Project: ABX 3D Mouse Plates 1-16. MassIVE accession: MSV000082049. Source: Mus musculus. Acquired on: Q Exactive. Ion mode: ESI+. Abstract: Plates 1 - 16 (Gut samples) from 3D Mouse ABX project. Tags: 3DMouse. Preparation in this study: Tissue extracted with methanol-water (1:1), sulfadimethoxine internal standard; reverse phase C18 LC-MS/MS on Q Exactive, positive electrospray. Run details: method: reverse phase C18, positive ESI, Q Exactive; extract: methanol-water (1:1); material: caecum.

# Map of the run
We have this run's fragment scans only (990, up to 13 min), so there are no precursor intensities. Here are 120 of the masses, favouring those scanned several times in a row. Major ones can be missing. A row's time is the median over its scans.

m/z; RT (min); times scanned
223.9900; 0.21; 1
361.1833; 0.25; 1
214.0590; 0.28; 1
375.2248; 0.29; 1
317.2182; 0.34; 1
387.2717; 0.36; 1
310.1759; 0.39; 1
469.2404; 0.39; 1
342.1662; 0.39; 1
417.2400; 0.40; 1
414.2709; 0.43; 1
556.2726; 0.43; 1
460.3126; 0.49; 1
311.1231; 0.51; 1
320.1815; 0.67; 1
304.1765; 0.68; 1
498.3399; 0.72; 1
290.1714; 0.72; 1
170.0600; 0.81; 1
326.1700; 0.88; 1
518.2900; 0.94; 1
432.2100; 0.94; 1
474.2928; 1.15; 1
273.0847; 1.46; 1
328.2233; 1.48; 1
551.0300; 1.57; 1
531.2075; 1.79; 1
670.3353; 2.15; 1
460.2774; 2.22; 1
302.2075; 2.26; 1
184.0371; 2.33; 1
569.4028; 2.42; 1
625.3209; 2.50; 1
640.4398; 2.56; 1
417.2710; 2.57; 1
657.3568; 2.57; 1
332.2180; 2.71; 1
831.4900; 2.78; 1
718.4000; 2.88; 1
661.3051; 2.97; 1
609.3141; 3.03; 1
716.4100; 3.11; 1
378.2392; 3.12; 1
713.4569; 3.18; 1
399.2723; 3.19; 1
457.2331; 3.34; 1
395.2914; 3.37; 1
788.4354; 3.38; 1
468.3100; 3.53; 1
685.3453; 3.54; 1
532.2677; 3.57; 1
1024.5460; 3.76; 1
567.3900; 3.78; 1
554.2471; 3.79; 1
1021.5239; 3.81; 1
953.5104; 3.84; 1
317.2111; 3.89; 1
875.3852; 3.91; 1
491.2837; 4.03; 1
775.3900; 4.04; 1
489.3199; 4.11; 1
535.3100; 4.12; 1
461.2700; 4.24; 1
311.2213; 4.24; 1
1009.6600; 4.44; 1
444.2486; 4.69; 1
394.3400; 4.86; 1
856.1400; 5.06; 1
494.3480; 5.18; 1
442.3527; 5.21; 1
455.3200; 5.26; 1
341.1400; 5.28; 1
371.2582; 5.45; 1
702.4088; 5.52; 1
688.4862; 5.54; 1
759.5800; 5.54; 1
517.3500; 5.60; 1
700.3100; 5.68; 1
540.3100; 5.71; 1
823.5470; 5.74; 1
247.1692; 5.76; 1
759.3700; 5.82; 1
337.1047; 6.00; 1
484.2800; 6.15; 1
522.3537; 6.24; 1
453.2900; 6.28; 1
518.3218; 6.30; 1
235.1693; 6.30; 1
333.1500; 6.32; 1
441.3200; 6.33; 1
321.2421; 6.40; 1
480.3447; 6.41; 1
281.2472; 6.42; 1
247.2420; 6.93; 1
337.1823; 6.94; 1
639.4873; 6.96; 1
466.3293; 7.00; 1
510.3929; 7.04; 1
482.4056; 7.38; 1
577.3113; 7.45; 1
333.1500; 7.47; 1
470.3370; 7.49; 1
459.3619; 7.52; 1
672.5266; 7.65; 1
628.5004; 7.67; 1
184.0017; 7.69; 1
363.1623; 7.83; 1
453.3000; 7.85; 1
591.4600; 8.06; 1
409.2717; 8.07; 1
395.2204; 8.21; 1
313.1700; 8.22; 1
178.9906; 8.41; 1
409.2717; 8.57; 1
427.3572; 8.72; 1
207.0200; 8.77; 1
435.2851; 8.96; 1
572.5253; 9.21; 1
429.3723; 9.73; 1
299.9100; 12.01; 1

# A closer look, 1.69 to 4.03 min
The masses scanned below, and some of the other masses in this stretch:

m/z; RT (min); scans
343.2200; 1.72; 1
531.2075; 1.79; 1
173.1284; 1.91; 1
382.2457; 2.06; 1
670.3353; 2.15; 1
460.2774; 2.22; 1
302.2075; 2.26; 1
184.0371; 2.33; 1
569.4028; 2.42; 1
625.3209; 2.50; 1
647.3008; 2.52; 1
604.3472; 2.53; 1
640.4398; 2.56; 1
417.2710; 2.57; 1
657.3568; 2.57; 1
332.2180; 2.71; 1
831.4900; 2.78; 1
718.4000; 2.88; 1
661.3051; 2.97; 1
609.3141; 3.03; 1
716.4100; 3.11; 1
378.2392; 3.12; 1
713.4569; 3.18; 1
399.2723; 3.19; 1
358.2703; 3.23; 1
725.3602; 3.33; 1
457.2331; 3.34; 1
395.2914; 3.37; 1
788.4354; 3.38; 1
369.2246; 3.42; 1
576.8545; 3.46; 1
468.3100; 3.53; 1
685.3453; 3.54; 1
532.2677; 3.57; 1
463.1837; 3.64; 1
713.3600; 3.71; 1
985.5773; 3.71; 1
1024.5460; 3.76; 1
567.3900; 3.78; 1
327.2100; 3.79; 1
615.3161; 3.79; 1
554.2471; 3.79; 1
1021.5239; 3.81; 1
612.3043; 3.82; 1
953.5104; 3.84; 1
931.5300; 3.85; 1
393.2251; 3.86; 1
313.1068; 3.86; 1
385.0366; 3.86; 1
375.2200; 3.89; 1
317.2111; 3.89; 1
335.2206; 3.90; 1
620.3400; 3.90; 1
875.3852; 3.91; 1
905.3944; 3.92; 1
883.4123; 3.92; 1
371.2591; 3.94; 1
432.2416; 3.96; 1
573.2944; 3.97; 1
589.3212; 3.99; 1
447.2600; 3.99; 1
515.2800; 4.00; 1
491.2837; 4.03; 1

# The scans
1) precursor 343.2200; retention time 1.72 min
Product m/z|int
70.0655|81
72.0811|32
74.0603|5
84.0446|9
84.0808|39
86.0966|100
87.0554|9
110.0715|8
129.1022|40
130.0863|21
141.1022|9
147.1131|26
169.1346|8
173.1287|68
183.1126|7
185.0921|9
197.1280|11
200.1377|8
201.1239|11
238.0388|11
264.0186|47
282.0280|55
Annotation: Low-mass fragments fit 173.1287 C8H17N2O2+, 147.1131 C6H15N2O2+, 141.1022 C7H13N2O+, 130.0863 C6H12NO2+, 129.1022 C6H13N2O+, 110.0715 C5H8N3+, 87.0554 C3H7N2O+, 86.0966 C5H12N+, 84.0808 C5H10N+, 84.0446 C4H6NO+, 72.0811 C4H10N+, 70.0655 C4H8N+.

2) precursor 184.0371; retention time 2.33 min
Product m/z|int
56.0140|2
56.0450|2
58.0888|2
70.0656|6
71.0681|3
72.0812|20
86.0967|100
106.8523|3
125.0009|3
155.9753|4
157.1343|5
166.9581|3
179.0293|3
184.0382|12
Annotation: Composition C9H7NNaO2+; not identified further. Another ion of the same compound would help confirm this. Some main peaks are unassigned, so the spectrum may be mixed.

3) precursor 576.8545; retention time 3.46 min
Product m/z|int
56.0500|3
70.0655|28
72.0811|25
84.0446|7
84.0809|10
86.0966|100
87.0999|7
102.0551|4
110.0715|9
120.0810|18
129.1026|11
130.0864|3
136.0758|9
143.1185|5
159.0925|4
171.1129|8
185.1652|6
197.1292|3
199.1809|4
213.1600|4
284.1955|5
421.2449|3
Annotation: Low-mass fragments fit 171.1129 C8H15N2O2+, 143.1185 C7H15N2O+, 136.0758 C8H10NO+, 129.1026 C6H13N2O+, 120.0810 C8H10N+, 110.0715 C5H8N3+, 86.0966 C5H12N+, 84.0809 C5H10N+, 84.0446 C4H6NO+, 72.0811 C4H10N+, 70.0655 C4H8N+.

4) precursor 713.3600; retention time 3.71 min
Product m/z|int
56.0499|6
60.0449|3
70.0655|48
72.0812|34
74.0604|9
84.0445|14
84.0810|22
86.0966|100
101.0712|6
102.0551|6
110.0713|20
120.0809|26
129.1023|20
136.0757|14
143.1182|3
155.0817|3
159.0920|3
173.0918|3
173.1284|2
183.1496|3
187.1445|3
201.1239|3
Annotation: Low-mass fragments fit 136.0757 C8H10NO+, 129.1023 C6H13N2O+, 120.0809 C8H10N+, 110.0713 C5H8N3+, 102.0551 C4H8NO2+, 101.0712 C4H9N2O+, 86.0966 C5H12N+, 84.0810 C5H10N+, 84.0445 C4H6NO+, 74.0604 C3H8NO+, 72.0812 C4H10N+, 70.0655 C4H8N+, 56.0499 C3H6N+.

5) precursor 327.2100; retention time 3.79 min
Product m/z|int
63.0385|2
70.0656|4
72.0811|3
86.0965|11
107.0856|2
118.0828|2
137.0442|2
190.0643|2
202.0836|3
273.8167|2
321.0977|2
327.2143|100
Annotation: Low-mass fragments fit 107.0856 C8H11+, 86.0965 C5H12N+, 72.0811 C4H10N+, 70.0656 C4H8N+. Candidate ion formulas, none certain: C17H31N2O2S+ 0.28.

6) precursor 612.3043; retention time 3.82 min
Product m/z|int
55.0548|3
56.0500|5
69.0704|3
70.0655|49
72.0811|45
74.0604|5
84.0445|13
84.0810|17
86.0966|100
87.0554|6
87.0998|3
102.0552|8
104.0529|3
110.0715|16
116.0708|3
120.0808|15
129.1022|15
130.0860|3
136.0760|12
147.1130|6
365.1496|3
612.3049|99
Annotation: Low-mass fragments fit 147.1130 C6H15N2O2+, 136.0760 C8H10NO+, 129.1022 C6H13N2O+, 120.0808 C8H10N+, 110.0715 C5H8N3+, 102.0552 C4H8NO2+, 87.0554 C3H7N2O+, 86.0966 C5H12N+, 84.0810 C5H10N+, 84.0445 C4H6NO+, 74.0604 C3H8NO+, 72.0811 C4H10N+, 70.0655 C4H8N+, 56.0500 C3H6N+.

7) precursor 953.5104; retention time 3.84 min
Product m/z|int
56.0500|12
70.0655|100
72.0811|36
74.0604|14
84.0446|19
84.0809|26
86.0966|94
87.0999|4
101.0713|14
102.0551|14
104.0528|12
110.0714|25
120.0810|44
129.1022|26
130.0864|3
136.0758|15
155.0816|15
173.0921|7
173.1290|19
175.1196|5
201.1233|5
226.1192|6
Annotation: Tentative composition C44H70N10NaO12+. Another ion of the same compound would help confirm this.
Peak formulas, by exact mass:
56.0500 C3H6N+
70.0655 C4H8N+
72.0811 C4H10N+
74.0604 C3H8NO+
84.0446 C4H6NO+
84.0809 C5H10N+
86.0966 C5H12N+
101.0713 C4H9N2O+
102.0551 C4H8NO2+
110.0714 C5H8N3+
120.0810 C8H10N+
129.1022 C6H13N2O+
136.0758 C8H10NO+
155.0816 C7H11N2O2+
173.0921 C7H13N2O3+
173.1290 C8H17N2O2+
175.1196 C6H15N4O2+
201.1233 C9H17N2O3+
226.1192 C10H16N3O3+

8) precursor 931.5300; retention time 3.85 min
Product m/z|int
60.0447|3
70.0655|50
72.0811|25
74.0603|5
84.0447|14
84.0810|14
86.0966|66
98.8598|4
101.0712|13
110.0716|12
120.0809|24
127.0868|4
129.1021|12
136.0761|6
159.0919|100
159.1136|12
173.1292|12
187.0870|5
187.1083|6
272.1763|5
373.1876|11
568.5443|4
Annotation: Low-mass fragments fit 173.1292 C8H17N2O2+, 159.1136 C7H15N2O2+, 159.0919 C10H11N2+, 136.0761 C8H10NO+, 120.0809 C8H10N+, 110.0716 C5H8N3+, 101.0712 C4H9N2O+, 86.0966 C5H12N+, 84.0810 C5H10N+, 84.0447 C4H6NO+, 74.0603 C3H8NO+, 72.0811 C4H10N+, 70.0655 C4H8N+.

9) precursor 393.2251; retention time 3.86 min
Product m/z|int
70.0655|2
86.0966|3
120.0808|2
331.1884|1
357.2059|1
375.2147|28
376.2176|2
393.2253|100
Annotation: [M+Na]+ of C20H34O6, probably 6-keto-PGF1a, CCCCCC(O)C=CC1C(O)CC(O)C1CC(=O)CCCCC(=O)O.
Peak formulas, by exact mass:
375.2147 C20H32NaO5+ loss of H2O
393.2253 precursor
Structure candidates for C20H34O6 [M+Na]+, most likely first:
6-keto-PGF1a, CCCCCC(O)C=CC1C(O)CC(O)C1CC(=O)CCCCC(=O)O (0.71)
grayanotoxin III, CC1(O)CC23CC(O)C4(O)C(CC(O)C4(C)C)C(C)(O)C2CCC1C3O (0.05)
CC1(O)CC23CC1CCC2C(C)(O)C1CC(O)C(C)(C)C1(O)C(O)C3O (0.04)
Kalmanol, CC1(O)CC2(O)CC(O)C3(O)C(CC(O)C3(C)C)C(C)(O)C3CCC1C32 (0.03)
not listed (0.17)

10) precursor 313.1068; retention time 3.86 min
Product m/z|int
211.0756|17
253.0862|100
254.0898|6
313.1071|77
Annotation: Tentative composition C18H17O5+.
Peak formulas, by exact mass:
211.0756 C14H11O2+
253.0862 C16H13O3+ loss of C2H4O2
313.1071 precursor
Structure candidates for C18H16O5 [M+H]+, most likely first:
Combretastatin D-1, O=C1CCc2ccc(O)c(c2)Oc2ccc(cc2)C2OC2CO1 (0.26)
O=C1CCc2ccc(O)c(c2)Oc2cccc(c2)C2OC2CO1 (0.04)
not listed (0.70)

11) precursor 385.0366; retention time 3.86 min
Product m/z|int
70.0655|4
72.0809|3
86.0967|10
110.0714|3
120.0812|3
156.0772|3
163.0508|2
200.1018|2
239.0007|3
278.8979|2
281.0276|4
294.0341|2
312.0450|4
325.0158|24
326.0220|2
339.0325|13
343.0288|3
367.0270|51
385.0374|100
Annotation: Mass differences fit H2O to 367.0270, CH2O2 to 339.0325, C2H4O2 to 325.0158. Low-mass fragments fit 156.0772 C6H10N3O2+, 120.0812 C8H10N+, 110.0714 C5H8N3+, 86.0967 C5H12N+, 72.0809 C4H10N+, 70.0655 C4H8N+. Candidate ion formulas, none certain: C14H14ClN4O5S+ 0.22.

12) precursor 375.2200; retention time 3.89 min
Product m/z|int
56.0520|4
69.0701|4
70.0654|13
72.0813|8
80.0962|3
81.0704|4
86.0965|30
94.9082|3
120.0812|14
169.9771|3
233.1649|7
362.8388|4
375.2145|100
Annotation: Low-mass fragments fit 120.0812 C8H10N+, 86.0965 C5H12N+, 81.0704 C6H9+, 72.0813 C4H10N+, 70.0654 C4H8N+, 69.0701 C5H9+.

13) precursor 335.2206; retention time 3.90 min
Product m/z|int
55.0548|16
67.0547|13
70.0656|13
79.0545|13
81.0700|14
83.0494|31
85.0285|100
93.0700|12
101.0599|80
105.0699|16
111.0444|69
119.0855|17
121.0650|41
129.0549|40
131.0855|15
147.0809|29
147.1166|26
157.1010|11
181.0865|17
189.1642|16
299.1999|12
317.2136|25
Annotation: Mass differences fit 2 H2O to 299.1999, C6H10O4 to 189.1642. Low-mass fragments fit 157.1010 C12H13+, 147.1166 C11H15+, 131.0855 C10H11+, 129.0549 C6H9O3+, 121.0650 C8H9O+, 119.0855 C9H11+, 111.0444 C6H7O2+, 105.0699 C8H9+, 101.0599 C5H9O2+, 93.0700 C7H9+, 85.0285 C4H5O2+, 83.0494 C5H7O+, 81.0700 C6H9+, 79.0545 C6H7+, 70.0656 C4H8N+, 67.0547 C5H7+, 55.0548 C4H7+.

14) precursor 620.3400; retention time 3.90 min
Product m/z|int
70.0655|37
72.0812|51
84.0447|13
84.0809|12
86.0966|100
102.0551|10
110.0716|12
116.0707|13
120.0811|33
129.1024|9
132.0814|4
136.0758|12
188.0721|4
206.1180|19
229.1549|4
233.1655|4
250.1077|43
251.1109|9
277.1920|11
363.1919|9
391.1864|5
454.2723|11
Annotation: Low-mass fragments fit 136.0758 C8H10NO+, 129.1024 C6H13N2O+, 120.0811 C8H10N+, 116.0707 C5H10NO2+, 110.0716 C5H8N3+, 102.0551 C4H8NO2+, 86.0966 C5H12N+, 84.0809 C5H10N+, 84.0447 C4H6NO+, 72.0812 C4H10N+, 70.0655 C4H8N+.

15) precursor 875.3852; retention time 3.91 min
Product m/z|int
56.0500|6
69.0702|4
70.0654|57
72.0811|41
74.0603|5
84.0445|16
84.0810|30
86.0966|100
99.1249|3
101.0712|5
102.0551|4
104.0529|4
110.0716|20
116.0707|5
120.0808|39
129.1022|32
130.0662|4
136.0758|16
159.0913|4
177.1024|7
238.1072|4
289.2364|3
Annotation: Low-mass fragments fit 136.0758 C8H10NO+, 129.1022 C6H13N2O+, 120.0808 C8H10N+, 110.0716 C5H8N3+, 101.0712 C4H9N2O+, 86.0966 C5H12N+, 84.0810 C5H10N+, 84.0445 C4H6NO+, 74.0603 C3H8NO+, 72.0811 C4H10N+, 70.0654 C4H8N+, 56.0500 C3H6N+.

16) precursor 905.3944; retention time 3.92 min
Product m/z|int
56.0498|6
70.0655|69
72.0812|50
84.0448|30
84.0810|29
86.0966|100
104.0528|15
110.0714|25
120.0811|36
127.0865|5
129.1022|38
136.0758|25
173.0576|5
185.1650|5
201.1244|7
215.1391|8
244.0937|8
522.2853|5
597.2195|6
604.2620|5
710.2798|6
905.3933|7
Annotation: Low-mass fragments fit 136.0758 C8H10NO+, 129.1022 C6H13N2O+, 120.0811 C8H10N+, 110.0714 C5H8N3+, 86.0966 C5H12N+, 84.0810 C5H10N+, 84.0448 C4H6NO+, 72.0812 C4H10N+, 70.0655 C4H8N+, 56.0498 C3H6N+.

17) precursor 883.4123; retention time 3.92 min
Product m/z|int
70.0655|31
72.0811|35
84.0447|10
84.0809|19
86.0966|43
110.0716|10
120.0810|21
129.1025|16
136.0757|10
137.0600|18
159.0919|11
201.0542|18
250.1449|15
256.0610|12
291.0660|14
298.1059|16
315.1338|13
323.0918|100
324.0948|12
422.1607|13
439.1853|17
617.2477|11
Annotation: Low-mass fragments fit 159.0919 C10H11N2+, 136.0757 C8H10NO+, 129.1025 C6H13N2O+, 120.0810 C8H10N+, 110.0716 C5H8N3+, 86.0966 C5H12N+, 84.0809 C5H10N+, 84.0447 C4H6NO+, 72.0811 C4H10N+, 70.0655 C4H8N+.

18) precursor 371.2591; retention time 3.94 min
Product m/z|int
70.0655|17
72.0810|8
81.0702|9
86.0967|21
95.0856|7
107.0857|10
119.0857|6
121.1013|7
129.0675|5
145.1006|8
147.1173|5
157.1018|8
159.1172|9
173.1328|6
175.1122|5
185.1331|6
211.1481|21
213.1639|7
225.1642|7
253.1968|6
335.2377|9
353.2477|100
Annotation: Low-mass fragments fit 173.1328 C13H17+, 159.1172 C12H15+, 157.1018 C12H13+, 147.1173 C11H15+, 121.1013 C9H13+, 119.0857 C9H11+, 107.0857 C8H11+, 95.0856 C7H11+, 86.0967 C5H12N+, 81.0702 C6H9+, 72.0810 C4H10N+, 70.0655 C4H8N+.

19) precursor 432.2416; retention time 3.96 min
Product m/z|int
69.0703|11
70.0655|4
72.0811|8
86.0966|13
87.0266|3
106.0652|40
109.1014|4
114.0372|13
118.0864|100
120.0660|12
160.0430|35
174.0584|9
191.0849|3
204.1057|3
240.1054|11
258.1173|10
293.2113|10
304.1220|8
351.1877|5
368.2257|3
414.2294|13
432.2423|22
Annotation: Tentative composition C21H38NO6S+. This scan alone may not settle the call.
Peak formulas, by exact mass:
69.0703 C5H9+
72.0811 C4H10N+
86.0966 C5H12N+
106.0652 C7H8N+
114.0372 C5H8NS+
118.0864 C5H12NO2+
120.0660 C4H10NO3+
160.0430 C6H10NO2S+
174.0584 C7H12NO2S+
240.1054 C12H18NO2S+
258.1173 C12H20NO3S+
293.2113 C18H29O3+
304.1220 C13H22NO5S+
432.2423 precursor

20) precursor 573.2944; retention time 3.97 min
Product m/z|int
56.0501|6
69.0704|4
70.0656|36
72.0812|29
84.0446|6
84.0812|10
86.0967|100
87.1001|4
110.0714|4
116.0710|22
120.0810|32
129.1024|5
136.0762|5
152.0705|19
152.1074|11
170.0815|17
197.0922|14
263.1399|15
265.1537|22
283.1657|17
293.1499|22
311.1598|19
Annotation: Low-mass fragments fit 170.0815 C8H12NO3+, 152.1074 C9H14NO+, 120.0810 C8H10N+, 116.0710 C5H10NO2+, 86.0967 C5H12N+, 84.0812 C5H10N+, 84.0446 C4H6NO+, 72.0812 C4H10N+, 70.0656 C4H8N+, 56.0501 C3H6N+.

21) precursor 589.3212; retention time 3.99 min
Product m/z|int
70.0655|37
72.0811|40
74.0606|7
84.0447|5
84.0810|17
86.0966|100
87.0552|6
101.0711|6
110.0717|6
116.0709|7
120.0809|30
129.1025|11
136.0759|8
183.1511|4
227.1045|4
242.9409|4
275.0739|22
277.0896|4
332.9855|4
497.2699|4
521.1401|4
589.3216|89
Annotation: Low-mass fragments fit 136.0759 C8H10NO+, 129.1025 C6H13N2O+, 120.0809 C8H10N+, 116.0709 C5H10NO2+, 110.0717 C5H8N3+, 101.0711 C4H9N2O+, 87.0552 C3H7N2O+, 86.0966 C5H12N+, 84.0810 C5H10N+, 84.0447 C4H6NO+, 74.0606 C3H8NO+, 72.0811 C4H10N+, 70.0655 C4H8N+.

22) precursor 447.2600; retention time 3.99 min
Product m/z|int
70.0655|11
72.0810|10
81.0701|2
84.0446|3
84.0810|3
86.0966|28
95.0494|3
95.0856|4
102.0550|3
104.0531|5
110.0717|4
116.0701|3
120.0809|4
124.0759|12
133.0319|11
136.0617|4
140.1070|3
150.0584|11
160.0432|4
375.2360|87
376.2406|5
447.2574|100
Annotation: Low-mass fragments fit 136.0617 C5H6N5+, 124.0759 C7H10NO+, 95.0856 C7H11+, 86.0966 C5H12N+, 72.0810 C4H10N+, 70.0655 C4H8N+.

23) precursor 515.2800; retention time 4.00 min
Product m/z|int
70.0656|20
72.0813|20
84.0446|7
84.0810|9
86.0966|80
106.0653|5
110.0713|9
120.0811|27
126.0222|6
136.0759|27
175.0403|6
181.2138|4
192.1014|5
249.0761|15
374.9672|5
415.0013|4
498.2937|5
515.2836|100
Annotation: Low-mass fragments fit 136.0759 C8H10NO+, 120.0811 C8H10N+, 110.0713 C5H8N3+, 106.0653 C7H8N+, 86.0966 C5H12N+, 84.0810 C5H10N+, 84.0446 C4H6NO+, 72.0813 C4H10N+, 70.0656 C4H8N+.

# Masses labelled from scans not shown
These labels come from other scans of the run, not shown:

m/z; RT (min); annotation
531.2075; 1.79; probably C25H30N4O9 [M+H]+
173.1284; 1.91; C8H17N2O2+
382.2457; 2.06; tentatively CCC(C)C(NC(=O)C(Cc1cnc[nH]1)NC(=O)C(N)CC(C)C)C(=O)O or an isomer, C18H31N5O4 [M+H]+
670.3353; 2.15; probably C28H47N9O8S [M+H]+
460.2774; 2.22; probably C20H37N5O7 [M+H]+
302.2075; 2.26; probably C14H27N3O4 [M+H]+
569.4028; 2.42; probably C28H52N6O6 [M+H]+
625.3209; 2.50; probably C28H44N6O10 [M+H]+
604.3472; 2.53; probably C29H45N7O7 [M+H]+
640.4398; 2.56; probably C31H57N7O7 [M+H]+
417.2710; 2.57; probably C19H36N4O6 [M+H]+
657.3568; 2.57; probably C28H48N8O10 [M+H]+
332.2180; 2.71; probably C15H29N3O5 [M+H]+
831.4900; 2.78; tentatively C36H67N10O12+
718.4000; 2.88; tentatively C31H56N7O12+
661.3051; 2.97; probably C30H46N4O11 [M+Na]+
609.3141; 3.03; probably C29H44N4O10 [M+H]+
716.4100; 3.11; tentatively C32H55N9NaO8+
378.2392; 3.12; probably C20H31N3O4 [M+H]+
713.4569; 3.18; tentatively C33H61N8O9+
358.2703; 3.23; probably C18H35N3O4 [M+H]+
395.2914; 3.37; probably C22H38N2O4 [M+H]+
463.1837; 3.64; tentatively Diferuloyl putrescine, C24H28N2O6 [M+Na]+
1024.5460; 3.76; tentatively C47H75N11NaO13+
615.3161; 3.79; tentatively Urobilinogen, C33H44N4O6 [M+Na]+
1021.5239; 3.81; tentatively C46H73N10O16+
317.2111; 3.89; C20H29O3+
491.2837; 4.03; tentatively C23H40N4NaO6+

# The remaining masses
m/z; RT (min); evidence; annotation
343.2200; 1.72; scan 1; not assigned
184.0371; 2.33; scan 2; probably C9H7NNaO2+ (the spectrum may be mixed)
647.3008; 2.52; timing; probably [M+Na]+ of the molecule that gives 625.3209 (C28H44N6O10)
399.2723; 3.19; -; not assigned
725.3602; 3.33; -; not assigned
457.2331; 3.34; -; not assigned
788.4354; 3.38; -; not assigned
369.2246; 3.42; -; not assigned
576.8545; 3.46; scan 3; not assigned
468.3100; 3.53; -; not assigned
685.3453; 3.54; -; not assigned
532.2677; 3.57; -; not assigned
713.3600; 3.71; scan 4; not assigned
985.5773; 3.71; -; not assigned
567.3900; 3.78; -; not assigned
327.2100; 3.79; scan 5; not assigned
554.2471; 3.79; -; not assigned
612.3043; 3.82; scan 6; not assigned
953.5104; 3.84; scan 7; tentatively C44H70N10NaO12+
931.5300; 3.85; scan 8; not assigned
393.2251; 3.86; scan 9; likely 6-keto-PGF1a, C20H34O6 [M+Na]+
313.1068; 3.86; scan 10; tentatively C18H17O5+
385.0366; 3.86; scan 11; not assigned
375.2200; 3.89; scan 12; not assigned
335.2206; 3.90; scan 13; not assigned
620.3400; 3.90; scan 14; not assigned
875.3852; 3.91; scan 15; not assigned
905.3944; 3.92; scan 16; not assigned
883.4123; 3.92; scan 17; not assigned
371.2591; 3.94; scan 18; not assigned
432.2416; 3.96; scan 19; tentatively C21H38NO6S+
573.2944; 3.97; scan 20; not assigned
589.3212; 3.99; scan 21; not assigned
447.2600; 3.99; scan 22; not assigned
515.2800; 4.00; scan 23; not assigned

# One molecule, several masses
- At 2.50 min, 2 masses probably come from one molecule, C28H44N6O10: 625.3209 [M+H]+ and 647.3008 [M+Na]+.